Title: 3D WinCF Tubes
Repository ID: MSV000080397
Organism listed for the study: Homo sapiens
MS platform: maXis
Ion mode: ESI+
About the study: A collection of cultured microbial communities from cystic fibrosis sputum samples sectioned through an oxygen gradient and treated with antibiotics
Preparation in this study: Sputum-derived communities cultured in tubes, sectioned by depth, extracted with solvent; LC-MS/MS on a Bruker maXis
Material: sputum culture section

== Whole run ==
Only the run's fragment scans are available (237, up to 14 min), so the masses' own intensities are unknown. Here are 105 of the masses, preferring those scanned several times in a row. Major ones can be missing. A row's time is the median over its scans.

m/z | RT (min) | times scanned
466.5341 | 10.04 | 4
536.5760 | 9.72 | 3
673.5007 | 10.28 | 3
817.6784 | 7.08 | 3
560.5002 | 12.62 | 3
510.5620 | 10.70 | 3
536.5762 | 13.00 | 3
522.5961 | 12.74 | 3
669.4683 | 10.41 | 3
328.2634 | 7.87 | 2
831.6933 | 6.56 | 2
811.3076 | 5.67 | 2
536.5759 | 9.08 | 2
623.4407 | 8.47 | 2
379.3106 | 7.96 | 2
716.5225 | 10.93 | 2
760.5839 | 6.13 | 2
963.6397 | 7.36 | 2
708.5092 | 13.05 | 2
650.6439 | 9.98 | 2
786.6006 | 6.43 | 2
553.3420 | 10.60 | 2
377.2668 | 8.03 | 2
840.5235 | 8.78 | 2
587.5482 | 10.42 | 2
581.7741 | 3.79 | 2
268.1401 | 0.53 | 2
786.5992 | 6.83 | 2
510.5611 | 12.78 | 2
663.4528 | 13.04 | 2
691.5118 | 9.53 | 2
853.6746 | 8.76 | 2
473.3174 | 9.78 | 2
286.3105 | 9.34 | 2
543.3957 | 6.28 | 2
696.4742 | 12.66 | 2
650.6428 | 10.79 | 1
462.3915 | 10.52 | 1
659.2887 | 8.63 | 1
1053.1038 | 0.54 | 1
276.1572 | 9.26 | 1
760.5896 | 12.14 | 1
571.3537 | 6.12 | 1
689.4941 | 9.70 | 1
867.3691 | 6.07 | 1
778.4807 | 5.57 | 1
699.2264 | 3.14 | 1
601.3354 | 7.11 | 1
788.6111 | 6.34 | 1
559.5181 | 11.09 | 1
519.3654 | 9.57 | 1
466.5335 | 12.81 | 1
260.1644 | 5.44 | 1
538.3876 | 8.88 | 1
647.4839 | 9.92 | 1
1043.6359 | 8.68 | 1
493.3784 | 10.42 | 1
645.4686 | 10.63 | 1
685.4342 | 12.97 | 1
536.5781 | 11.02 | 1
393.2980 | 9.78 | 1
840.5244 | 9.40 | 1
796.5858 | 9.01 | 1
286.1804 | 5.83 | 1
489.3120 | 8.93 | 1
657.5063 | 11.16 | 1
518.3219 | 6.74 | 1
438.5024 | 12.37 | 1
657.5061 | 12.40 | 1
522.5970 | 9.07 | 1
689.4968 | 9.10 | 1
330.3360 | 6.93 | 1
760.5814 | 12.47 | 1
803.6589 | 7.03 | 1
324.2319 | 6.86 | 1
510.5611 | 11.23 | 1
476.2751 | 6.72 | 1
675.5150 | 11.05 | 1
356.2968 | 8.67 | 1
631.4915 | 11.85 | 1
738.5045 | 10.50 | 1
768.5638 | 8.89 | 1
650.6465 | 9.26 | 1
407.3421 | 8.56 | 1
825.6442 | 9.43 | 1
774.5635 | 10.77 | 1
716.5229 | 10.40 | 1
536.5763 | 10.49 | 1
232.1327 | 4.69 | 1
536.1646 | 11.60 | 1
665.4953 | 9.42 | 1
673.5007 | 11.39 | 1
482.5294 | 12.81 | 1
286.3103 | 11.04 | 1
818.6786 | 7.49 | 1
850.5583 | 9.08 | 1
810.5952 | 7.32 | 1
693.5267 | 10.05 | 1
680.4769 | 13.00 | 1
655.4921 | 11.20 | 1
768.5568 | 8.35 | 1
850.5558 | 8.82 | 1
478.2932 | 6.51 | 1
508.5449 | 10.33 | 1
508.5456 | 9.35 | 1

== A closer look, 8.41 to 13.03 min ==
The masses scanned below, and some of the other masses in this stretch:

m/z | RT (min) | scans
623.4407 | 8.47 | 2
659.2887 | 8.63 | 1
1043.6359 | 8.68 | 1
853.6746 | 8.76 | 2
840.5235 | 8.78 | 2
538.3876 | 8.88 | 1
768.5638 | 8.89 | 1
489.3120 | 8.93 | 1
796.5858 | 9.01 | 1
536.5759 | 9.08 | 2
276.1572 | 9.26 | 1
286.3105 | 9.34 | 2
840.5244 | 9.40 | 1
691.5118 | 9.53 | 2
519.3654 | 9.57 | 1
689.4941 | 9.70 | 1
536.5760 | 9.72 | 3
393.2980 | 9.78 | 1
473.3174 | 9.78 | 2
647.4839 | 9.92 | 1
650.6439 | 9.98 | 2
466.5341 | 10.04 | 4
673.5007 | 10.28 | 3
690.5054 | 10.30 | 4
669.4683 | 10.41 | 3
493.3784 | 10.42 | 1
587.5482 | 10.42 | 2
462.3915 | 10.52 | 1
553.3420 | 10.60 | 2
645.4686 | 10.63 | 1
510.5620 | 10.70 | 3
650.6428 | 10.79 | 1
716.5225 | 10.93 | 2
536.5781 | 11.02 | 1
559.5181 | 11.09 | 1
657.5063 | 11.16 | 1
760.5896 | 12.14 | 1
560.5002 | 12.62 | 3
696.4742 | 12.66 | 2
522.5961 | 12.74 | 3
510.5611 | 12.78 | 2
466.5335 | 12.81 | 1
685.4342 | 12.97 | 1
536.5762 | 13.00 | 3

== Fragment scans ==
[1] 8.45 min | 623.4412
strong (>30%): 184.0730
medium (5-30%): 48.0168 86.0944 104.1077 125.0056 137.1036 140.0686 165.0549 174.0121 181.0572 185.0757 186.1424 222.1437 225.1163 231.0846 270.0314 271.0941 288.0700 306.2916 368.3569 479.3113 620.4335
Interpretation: A weak lead: PC 23:1, C31H60NO8P, [M+NH4]+. A better scan would help confirm this.
Annotated peaks: 479.3113 C24H48O7P+ | 165.0549 C9H9O3+ | 104.1077 C5H14NO+

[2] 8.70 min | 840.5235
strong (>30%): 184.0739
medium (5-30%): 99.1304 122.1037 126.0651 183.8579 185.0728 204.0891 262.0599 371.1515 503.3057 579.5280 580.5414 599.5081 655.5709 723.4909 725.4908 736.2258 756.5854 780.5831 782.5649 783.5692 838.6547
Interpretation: No confident formula. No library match.

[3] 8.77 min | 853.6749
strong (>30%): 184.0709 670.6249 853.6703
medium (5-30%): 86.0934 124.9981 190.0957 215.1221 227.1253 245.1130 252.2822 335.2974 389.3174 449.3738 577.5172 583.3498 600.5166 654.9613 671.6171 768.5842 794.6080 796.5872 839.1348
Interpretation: Ion formula probably C49H94N2O7P+.
Annotated peaks: 853.6703 precursor | 794.6080 C46H85NO7P+ (C3H9N lost) | 768.5842 C44H83NO7P+ (C5H11N lost) | 227.1253 C12H19O4+

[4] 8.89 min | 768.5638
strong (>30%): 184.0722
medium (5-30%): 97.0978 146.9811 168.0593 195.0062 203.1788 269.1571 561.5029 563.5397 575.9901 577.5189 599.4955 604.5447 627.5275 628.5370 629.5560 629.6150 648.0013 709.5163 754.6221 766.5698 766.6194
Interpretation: Ion formula probably C42H79N3O7P+. A better scan would help confirm this.
Annotated peaks: 709.5163 C41H74O7P+ (CH5N3 lost) | 203.1788 C15H23+

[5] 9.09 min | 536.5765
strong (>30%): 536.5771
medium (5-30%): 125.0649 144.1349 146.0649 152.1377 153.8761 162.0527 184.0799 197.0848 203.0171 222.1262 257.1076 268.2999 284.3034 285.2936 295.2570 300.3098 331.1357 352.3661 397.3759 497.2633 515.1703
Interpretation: Ion formula probably C36H74NO+. A better scan would help confirm this. Much of the strong signal is not assigned to this ion.

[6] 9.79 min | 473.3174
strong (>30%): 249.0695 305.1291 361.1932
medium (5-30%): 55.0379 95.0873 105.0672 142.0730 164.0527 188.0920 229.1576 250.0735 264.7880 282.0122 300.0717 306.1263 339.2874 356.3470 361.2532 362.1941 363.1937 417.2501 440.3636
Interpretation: Ion formula C29H46O3P+; adduct and structure open. A better scan would help confirm this.

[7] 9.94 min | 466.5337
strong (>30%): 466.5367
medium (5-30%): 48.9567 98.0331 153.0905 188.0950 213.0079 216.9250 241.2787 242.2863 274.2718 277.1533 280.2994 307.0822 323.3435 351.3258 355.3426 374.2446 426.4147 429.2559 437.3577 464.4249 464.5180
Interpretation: Ion formula probably C32H68N+. A better scan would help confirm this. Much of the strong signal is not assigned to this ion.

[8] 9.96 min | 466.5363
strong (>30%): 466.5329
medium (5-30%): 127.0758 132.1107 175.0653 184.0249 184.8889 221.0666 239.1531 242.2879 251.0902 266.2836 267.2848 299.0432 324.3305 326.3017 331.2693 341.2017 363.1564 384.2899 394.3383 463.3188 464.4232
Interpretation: Ion formula probably C32H68N+. A better scan would help confirm this. Much of the strong signal is not assigned to this ion.

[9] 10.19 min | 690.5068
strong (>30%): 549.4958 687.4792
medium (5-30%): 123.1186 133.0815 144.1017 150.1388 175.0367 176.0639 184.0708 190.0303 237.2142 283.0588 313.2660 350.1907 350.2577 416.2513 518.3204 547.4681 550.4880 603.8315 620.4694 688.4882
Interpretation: C37H73NO8P+; most likely C37H72NO8P as [M+H]+. No structure assigned.

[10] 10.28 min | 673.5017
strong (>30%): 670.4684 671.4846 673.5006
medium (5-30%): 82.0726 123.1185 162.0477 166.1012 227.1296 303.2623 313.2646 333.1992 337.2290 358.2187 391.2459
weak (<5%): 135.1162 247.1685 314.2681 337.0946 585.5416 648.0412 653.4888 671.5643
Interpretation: Ion formula probably C39H70NaO7+. Another ion of the same compound would help confirm this.

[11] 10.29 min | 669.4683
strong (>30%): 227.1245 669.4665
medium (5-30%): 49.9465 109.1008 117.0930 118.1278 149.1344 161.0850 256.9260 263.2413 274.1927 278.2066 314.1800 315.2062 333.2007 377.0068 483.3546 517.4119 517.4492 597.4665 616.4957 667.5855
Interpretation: Fragments with one fitting formula: 109.1008 C8H13+. No confident formula. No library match.

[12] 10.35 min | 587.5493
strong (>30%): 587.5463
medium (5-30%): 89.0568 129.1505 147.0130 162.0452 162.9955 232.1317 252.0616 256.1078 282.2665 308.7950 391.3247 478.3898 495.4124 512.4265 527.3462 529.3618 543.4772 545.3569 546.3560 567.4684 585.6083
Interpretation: Ion formula probably C36H72N2NaO2+. Another ion of the same compound would help confirm this.

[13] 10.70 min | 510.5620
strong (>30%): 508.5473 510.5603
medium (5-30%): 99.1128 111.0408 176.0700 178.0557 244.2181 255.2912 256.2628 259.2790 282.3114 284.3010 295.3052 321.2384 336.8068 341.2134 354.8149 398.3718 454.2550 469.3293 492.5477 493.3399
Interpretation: Ion formula probably C34H72NO+.

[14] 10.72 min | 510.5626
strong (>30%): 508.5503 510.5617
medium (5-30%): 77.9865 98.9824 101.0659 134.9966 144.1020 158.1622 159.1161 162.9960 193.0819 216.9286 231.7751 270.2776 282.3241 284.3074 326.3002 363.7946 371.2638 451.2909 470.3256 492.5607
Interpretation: Fragments with one fitting formula: 159.1161 C12H15+. No confident formula. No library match.

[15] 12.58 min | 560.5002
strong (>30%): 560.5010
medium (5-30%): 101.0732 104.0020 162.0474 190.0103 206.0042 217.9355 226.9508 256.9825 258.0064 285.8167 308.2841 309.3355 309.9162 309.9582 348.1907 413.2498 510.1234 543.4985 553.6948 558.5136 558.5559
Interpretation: Ion formula C34H67NNaO3+; adduct and structure open. Another ion of the same compound would help confirm this.

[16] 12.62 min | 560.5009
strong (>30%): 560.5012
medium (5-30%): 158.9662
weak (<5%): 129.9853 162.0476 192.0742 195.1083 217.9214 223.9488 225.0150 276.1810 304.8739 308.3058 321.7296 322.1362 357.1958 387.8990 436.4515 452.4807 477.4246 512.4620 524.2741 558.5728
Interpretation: Ion formula C34H67NNaO3+; adduct and structure open. Another ion of the same compound would help confirm this.

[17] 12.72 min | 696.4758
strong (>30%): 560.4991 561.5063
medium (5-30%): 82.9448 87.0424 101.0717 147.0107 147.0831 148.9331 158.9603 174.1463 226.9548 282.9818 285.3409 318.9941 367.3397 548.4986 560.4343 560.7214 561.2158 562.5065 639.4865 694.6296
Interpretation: Fragments with one fitting formula: 101.0717 C4H9N2O+, 87.0424 C4H7O2+. No confident formula. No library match.

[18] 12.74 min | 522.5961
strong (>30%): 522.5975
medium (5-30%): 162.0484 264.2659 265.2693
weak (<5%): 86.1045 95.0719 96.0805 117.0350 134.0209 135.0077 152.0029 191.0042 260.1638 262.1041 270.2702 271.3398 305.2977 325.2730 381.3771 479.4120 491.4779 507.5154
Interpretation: Ion formula probably C36H76N+.

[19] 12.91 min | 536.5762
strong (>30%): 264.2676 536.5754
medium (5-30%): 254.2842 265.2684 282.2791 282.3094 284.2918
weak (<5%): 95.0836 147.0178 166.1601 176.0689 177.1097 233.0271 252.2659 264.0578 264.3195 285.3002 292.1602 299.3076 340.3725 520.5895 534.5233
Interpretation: Tentatively N-octadecyloctadecanamide, CCCCCCCCCCCCCCCCCCNC(=O)CCCCCCCCCCCCCCCCC or a related isomer (C36H73NO, [M+H]+). A better scan would help confirm this.
Annotated peaks: 536.5754 precursor | 284.2918 C18H38NO+ | 282.2791 C18H36NO+ | 264.2676 C18H34N+ | 254.2842 C17H36N+ | 252.2659 C17H34N+

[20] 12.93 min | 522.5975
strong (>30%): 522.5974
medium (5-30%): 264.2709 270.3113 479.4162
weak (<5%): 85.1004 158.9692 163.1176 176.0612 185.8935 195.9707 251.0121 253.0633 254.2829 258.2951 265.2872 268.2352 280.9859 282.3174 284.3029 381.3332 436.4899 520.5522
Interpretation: Ion formula probably C36H76N+.

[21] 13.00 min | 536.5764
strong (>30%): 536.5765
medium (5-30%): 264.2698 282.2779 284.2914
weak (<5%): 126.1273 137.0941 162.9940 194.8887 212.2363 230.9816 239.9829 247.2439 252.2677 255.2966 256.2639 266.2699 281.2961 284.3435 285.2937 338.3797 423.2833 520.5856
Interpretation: Ion formula probably C36H74NO+. A better scan would help confirm this.

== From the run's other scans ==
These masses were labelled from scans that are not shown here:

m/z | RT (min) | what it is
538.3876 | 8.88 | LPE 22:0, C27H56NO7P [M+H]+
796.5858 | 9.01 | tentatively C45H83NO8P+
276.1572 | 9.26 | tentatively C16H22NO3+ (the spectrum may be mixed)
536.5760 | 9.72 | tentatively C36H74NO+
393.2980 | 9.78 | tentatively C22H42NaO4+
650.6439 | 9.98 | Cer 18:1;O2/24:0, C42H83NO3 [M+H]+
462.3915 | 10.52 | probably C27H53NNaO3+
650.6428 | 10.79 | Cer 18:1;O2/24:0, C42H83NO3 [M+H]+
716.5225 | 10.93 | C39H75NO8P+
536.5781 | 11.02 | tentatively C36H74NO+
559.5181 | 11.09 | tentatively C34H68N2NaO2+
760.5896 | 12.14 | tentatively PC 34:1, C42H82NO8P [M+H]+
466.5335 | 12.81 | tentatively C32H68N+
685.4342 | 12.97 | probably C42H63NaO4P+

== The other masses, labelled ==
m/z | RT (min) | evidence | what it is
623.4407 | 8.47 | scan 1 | tentatively PC 23:1, C31H60NO8P [M+NH4]+
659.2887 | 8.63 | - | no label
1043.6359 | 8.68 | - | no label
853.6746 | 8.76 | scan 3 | tentatively C49H94N2O7P+
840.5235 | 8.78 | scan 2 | no label
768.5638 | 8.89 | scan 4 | tentatively C42H79N3O7P+
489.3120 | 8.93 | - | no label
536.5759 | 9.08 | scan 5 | tentatively C36H74NO+ (the spectrum may be mixed)
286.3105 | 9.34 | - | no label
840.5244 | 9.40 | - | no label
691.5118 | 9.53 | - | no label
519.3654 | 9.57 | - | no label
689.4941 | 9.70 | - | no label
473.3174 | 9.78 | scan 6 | probably C29H46O3P+
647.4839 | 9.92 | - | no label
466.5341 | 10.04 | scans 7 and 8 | tentatively C32H68N+ (the spectrum may be mixed)
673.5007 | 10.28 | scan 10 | tentatively C39H70NaO7+
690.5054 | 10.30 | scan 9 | probably C37H72NO8P [M+H]+
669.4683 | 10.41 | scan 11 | no label
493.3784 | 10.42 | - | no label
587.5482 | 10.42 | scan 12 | tentatively C36H72N2NaO2+
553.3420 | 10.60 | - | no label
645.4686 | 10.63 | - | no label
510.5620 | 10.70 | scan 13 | tentatively C34H72NO+
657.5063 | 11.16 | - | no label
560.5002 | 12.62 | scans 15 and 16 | probably C34H67NNaO3+
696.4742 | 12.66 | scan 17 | no label
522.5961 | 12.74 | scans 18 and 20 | tentatively C36H76N+
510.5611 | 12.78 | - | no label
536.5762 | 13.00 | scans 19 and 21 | tentatively N-octadecyloctadecanamide or an isomer, C36H73NO [M+H]+, usually a lab contaminant